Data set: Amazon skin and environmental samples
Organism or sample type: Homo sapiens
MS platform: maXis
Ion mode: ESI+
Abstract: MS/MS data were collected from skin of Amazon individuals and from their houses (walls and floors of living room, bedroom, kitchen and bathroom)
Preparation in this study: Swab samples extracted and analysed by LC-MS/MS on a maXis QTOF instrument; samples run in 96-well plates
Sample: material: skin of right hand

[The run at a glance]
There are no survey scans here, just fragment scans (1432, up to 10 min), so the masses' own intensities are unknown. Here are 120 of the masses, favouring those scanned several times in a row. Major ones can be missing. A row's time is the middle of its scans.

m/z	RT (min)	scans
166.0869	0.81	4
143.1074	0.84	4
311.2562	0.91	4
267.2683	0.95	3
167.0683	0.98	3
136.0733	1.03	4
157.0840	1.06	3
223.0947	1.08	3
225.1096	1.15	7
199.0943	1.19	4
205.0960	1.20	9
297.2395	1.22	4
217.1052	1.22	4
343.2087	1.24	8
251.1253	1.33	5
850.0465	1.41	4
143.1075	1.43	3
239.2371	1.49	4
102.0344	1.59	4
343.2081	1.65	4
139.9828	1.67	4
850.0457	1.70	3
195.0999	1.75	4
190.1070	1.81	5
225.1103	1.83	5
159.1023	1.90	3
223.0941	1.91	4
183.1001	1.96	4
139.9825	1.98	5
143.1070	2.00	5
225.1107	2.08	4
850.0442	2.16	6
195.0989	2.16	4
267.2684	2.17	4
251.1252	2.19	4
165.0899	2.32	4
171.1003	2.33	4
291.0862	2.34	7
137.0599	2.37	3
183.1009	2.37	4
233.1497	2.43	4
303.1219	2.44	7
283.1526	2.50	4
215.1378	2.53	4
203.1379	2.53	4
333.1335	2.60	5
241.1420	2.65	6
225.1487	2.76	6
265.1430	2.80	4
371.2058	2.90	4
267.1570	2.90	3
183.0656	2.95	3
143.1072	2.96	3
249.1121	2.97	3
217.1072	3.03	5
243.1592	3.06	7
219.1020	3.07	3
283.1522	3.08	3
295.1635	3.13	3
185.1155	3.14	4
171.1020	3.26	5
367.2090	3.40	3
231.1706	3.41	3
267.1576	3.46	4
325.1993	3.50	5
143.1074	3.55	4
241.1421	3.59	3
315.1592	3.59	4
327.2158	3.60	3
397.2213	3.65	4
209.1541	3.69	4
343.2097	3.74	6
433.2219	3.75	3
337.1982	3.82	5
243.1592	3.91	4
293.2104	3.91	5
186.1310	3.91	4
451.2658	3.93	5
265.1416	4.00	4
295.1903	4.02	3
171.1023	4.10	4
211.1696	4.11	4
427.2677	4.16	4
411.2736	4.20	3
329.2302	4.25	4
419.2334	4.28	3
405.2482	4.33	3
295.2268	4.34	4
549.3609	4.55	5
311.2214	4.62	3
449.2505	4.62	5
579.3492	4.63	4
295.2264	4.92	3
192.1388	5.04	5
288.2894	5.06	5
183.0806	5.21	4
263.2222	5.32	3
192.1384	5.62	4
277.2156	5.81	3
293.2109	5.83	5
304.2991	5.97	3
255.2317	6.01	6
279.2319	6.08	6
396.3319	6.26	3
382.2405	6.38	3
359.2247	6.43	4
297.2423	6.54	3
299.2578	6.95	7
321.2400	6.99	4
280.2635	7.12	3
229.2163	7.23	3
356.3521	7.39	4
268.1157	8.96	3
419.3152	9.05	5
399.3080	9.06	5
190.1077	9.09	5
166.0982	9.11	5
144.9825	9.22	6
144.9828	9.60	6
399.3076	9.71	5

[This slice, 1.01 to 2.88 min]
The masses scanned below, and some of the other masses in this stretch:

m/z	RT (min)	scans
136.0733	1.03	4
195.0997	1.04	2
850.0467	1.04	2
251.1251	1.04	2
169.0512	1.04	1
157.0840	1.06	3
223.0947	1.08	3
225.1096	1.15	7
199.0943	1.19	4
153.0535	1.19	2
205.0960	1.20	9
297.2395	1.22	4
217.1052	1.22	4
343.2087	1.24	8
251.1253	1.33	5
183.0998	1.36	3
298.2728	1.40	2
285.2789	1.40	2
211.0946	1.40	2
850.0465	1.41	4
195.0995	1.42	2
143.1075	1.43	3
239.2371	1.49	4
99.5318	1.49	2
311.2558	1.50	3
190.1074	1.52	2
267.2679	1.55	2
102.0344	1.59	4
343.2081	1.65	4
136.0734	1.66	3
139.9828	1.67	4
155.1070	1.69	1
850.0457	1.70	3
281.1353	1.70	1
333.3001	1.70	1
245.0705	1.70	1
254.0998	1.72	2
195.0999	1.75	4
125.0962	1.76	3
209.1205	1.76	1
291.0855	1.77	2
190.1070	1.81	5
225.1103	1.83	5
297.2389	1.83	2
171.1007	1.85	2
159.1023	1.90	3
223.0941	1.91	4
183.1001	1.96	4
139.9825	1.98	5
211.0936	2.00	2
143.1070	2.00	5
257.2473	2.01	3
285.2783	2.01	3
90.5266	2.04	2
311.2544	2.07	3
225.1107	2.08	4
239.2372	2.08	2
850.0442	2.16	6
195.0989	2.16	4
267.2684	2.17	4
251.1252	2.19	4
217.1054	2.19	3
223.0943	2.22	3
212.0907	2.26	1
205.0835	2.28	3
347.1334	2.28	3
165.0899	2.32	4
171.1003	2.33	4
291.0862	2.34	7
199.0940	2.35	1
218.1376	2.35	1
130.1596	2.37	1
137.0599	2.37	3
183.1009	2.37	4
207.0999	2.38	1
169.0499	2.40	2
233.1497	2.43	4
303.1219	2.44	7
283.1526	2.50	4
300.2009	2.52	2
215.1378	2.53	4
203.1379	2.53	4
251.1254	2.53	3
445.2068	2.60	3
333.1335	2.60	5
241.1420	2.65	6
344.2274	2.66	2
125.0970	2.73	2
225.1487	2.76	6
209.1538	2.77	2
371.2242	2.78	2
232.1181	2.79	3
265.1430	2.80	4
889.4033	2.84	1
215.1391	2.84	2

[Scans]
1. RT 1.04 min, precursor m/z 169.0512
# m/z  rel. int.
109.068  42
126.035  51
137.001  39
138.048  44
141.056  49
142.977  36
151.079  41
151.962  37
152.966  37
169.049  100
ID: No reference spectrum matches. No formula scored well. Losses from the precursor: CO to 141.056.

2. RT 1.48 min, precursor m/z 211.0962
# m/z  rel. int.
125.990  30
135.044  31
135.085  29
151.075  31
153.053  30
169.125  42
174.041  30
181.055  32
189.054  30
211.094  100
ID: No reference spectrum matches. No formula scored well. Losses from the precursor: C2H4O2 to 151.075.

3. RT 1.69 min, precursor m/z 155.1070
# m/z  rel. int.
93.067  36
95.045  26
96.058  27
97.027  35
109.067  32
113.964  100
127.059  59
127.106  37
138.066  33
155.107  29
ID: The ion is C9H15O2+. A better scan would help confirm this. Some main peaks are unassigned, so the spectrum may be mixed.

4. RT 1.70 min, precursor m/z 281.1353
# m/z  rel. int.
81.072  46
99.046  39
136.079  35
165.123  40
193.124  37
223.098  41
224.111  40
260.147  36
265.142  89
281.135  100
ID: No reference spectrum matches. No formula scored well. Fragments with one fitting formula: 165.123 C6H17N2O3+.

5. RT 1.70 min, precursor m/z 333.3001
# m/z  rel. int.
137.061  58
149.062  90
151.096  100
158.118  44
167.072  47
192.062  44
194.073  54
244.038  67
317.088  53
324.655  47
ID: Tentative composition C19H41O4+. This spectrum alone may not be enough to confirm it. Some main peaks are unassigned, so the spectrum may be mixed.

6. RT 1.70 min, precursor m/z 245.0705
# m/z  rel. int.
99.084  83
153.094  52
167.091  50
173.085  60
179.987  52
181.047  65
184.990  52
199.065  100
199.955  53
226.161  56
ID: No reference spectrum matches. No formula scored well. Losses from the precursor: CH2O2 to 199.065.

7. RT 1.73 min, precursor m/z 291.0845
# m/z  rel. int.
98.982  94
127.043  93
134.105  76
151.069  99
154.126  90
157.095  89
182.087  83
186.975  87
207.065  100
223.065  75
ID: Tentative composition C15H15O6+. A better scan would help confirm this. Some main peaks are unassigned, so the spectrum may be mixed.

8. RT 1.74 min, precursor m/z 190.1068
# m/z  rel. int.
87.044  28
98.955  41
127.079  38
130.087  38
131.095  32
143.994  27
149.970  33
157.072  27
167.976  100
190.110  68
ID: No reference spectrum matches. No formula scored well. Fragments with one fitting formula: 130.087 C6H12NO2+, 87.044 C4H7O2+.

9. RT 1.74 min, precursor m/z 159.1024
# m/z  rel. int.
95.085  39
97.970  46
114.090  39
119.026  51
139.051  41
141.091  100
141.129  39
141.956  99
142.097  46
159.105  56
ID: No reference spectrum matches. No formula scored well. Losses from the precursor: H2O to 141.091, CH2O2 + H2O to 95.085. Fragments with one fitting formula: 95.085 C7H11+.

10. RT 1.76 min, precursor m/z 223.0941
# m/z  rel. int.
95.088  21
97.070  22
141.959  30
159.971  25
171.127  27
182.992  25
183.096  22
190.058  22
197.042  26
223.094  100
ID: Tentative composition C10H16NaO4+. A better scan would help confirm this. Some main peaks are unassigned, so the spectrum may be mixed.

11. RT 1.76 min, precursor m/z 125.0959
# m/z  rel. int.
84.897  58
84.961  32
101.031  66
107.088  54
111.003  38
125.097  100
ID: Tentative composition C8H13O+.

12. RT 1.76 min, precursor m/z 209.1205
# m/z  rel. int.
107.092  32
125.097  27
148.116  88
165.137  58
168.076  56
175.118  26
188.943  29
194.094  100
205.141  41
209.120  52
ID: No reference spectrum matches. No formula scored well.

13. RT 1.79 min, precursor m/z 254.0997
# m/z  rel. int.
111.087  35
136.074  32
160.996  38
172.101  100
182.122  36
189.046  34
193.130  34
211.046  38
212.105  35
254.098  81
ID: Tentative composition C10H17NNaO5+. This ion alone may not settle the call. Some main peaks are unassigned, so the spectrum may be mixed.

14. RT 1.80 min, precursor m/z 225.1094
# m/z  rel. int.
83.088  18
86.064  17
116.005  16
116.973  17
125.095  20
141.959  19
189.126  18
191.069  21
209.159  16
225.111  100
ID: Tentative composition C10H18NaO4+. A better scan would help confirm this. Some main peaks are unassigned, so the spectrum may be mixed.

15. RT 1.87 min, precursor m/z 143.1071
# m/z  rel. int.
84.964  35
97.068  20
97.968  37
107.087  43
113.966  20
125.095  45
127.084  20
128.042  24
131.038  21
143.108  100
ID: The ion is C8H15O2+. Some main peaks are unassigned, so the spectrum may be mixed.

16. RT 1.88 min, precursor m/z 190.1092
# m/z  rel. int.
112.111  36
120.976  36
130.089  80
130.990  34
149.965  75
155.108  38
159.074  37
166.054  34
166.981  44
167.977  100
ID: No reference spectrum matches. No formula scored well. Losses from the precursor: C2H4O2 to 130.089. Fragments with one fitting formula: 112.111 C7H14N+.

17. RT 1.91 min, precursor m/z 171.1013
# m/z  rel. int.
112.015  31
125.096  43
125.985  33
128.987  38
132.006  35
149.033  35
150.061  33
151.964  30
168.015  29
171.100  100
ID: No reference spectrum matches. No formula scored well. Losses from the precursor: CH2O2 to 125.096.

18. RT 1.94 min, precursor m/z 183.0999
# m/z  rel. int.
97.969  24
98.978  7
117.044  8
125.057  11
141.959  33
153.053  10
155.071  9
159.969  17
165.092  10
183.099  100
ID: Tentative composition C8H16NaO3+.

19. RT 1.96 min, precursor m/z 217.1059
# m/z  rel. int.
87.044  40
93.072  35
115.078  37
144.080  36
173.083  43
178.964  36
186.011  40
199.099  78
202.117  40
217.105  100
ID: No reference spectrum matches. No formula scored well. Fragments with one fitting formula: 144.080 C10H10N+, 87.044 C4H7O2+.

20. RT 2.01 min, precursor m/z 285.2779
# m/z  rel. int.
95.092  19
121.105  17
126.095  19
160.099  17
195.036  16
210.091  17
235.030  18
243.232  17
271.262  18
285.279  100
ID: Tentative composition C18H37O2+. A better scan would help confirm this. Some main peaks are unassigned, so the spectrum may be mixed.

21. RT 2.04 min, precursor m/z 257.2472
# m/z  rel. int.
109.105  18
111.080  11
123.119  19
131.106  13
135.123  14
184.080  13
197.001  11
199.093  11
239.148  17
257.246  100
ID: Tentative composition C16H33O2+. Some main peaks are unassigned, so the spectrum may be mixed.

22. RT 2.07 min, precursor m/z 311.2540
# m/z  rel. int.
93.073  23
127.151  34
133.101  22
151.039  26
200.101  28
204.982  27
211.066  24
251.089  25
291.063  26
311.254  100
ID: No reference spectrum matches. No formula scored well.

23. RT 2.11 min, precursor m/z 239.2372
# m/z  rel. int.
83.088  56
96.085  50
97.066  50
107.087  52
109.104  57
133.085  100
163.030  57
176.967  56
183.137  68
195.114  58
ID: Tentative composition C16H31O+. Some main peaks are unassigned, so the spectrum may be mixed.

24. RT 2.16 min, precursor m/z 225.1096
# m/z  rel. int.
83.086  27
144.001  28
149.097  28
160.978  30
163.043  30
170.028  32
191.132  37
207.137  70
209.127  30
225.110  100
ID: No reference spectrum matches. No formula scored well. Fragments with one fitting formula: 83.086 C6H11+.

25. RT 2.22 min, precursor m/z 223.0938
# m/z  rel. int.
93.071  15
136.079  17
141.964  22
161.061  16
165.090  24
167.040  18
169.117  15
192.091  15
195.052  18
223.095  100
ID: Tentative composition C10H16NaO4+. A better scan would help confirm this. Some main peaks are unassigned, so the spectrum may be mixed.

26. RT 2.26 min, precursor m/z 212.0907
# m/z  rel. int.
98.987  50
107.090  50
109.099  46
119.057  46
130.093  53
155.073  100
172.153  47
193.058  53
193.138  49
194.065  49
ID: Tentative composition C8H15NNaO4+. This ion alone may not settle the call. Some main peaks are unassigned, so the spectrum may be mixed.

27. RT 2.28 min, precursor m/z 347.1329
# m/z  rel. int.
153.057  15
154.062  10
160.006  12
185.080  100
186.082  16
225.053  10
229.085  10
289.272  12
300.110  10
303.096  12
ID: Likely formula C15H22O9 ([M+H]+, ion C15H23O9+). A better scan would help confirm this.
Peak formulas, by exact mass:
- m/z 229.085 C14H13O3+
- m/z 185.080 C9H13O4+
- m/z 154.062 C8H10O3+•

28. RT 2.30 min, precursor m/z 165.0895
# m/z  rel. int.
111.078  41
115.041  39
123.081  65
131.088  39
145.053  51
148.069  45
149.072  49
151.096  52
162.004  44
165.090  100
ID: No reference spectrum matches. No formula scored well. Fragments with one fitting formula: 123.081 C8H11O+.

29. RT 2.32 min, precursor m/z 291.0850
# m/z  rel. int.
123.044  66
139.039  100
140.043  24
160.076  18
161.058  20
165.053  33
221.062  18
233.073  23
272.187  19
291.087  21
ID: Tentative composition C15H15O6+. A better scan would help confirm this. Some main peaks are unassigned, so the spectrum may be mixed.

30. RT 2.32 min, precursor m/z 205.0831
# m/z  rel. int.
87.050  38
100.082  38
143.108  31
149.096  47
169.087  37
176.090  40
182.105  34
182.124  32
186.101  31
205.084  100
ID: Tentative composition C10H14NaO3+. A better scan would help confirm this. Some main peaks are unassigned, so the spectrum may be mixed.

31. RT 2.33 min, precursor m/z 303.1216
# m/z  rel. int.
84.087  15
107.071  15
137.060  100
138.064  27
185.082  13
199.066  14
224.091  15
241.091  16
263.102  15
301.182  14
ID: The ion is C17H19O5+. A better scan would help confirm this. Some main peaks are unassigned, so the spectrum may be mixed.

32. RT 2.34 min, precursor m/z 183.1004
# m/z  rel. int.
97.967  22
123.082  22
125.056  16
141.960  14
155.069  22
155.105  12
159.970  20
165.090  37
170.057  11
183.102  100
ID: The ion is C10H15O3+. A better scan would help confirm this.

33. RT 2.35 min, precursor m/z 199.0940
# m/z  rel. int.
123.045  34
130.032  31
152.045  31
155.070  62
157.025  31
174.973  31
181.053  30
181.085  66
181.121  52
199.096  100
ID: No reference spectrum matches. No formula scored well. Fragments with one fitting formula: 152.045 C6H6N3O2+.

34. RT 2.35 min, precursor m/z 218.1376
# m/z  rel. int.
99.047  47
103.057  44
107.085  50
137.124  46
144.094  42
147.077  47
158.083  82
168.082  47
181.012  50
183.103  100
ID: The ion is C10H20NO4+. A better scan would help confirm this. Some main peaks are unassigned, so the spectrum may be mixed.

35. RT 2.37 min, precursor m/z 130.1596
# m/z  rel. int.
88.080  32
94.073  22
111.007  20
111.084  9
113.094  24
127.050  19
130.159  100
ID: Tentative composition C8H20N+. A better scan would help confirm this.

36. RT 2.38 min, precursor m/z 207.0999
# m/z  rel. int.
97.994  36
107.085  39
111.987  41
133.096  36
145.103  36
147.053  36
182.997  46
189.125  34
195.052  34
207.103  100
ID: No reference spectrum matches. No formula scored well. Fragments with one fitting formula: 107.085 C8H11+.

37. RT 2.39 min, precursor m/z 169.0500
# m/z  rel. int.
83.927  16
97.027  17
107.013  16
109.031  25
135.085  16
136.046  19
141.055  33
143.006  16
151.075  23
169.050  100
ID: The ion is C8H9O4+. Some main peaks are unassigned, so the spectrum may be mixed.

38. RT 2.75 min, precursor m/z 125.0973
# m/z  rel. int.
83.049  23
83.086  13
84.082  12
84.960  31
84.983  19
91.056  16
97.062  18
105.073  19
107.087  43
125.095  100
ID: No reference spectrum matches. No formula scored well. Losses from the precursor: H2O to 107.087, C2H2O to 83.086. Fragments with one fitting formula: 83.086 C6H11+.

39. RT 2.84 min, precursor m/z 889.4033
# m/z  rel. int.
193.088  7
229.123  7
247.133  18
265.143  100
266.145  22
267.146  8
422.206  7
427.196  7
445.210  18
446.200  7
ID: Tentative composition C42H65O20+. This ion alone may not settle the call.
Peak formulas, by exact mass:
- m/z 445.210 C21H33O10+
- m/z 427.196 C21H31O9+
- m/z 265.143 C15H21O4+
- m/z 247.133 C15H19O3+
- m/z 229.123 C15H17O2+

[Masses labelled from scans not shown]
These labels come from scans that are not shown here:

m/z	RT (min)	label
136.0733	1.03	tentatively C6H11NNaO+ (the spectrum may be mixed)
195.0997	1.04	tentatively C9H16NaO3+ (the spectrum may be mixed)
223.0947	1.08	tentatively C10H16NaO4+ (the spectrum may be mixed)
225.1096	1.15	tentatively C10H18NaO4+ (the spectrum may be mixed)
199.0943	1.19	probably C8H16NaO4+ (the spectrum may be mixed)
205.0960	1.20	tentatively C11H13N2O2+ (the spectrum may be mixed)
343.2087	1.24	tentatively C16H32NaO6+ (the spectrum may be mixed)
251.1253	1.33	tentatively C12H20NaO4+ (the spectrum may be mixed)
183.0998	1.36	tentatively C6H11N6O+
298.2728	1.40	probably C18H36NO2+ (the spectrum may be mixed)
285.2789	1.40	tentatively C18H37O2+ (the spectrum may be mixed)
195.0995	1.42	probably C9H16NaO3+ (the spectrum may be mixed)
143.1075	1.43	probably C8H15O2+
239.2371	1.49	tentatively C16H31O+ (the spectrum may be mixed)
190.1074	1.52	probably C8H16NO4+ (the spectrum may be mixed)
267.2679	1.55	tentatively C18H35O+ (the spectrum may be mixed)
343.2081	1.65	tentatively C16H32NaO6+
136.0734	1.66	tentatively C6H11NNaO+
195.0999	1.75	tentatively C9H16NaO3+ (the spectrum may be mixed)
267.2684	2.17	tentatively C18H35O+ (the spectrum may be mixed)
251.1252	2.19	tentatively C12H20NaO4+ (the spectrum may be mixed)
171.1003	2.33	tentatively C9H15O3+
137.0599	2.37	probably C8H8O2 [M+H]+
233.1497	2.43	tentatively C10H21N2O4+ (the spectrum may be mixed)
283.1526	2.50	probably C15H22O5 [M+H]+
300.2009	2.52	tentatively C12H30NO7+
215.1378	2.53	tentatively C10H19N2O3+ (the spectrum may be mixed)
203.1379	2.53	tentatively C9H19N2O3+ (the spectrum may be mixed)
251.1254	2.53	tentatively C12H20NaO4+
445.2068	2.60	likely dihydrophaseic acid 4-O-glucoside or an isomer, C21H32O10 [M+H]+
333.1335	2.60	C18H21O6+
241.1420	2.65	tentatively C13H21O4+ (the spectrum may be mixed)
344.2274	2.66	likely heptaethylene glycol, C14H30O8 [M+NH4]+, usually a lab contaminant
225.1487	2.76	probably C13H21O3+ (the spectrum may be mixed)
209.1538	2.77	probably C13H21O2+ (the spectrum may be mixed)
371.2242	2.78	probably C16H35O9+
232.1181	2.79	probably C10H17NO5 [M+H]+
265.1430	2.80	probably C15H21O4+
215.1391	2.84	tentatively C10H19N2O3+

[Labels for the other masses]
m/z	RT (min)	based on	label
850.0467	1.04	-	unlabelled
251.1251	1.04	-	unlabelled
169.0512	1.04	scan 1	unlabelled
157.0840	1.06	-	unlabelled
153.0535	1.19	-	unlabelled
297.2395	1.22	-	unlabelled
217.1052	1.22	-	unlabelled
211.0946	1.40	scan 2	unlabelled
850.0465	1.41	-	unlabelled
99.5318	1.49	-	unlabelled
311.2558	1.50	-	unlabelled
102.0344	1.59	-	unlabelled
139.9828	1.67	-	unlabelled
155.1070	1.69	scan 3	probably C9H15O2+ (the spectrum may be mixed)
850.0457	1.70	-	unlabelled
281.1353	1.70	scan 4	unlabelled
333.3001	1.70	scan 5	tentatively C19H41O4+ (the spectrum may be mixed)
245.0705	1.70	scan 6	unlabelled
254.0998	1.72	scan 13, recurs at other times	tentatively C10H17NNaO5+ (the spectrum may be mixed) (perhaps background, or a peak's tail)
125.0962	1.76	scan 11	tentatively C8H13O+
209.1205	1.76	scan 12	unlabelled
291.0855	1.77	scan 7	tentatively C15H15O6+ (the spectrum may be mixed)
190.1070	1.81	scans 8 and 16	unlabelled
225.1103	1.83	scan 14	tentatively C10H18NaO4+ (the spectrum may be mixed)
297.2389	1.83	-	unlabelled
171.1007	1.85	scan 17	unlabelled
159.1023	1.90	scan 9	unlabelled
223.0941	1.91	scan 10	tentatively C10H16NaO4+ (the spectrum may be mixed)
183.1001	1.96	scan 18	tentatively C8H16NaO3+
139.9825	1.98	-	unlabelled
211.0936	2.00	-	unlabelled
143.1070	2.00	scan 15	probably C8H15O2+ (the spectrum may be mixed)
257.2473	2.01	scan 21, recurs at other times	tentatively C16H33O2+ (the spectrum may be mixed) (perhaps background, or a peak's tail)
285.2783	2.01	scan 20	tentatively C18H37O2+ (the spectrum may be mixed)
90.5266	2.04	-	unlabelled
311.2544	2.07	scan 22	unlabelled
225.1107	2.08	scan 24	unlabelled
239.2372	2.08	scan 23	tentatively C16H31O+ (the spectrum may be mixed)
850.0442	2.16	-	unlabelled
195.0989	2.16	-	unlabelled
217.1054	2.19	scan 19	unlabelled
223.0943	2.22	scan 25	tentatively C10H16NaO4+ (the spectrum may be mixed)
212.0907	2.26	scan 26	tentatively C8H15NNaO4+ (the spectrum may be mixed)
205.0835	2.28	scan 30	tentatively C10H14NaO3+ (the spectrum may be mixed)
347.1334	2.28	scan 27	probably C15H22O9 [M+H]+
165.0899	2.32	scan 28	unlabelled
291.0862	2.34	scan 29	tentatively C15H15O6+ (the spectrum may be mixed)
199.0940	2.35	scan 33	unlabelled
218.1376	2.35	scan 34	probably C10H20NO4+ (the spectrum may be mixed)
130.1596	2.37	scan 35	tentatively C8H20N+
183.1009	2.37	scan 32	probably C10H15O3+
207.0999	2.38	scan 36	unlabelled
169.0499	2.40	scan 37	probably C8H9O4+ (the spectrum may be mixed)
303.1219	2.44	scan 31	probably C17H19O5+ (the spectrum may be mixed)
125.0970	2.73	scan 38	unlabelled
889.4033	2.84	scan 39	tentatively C42H65O20+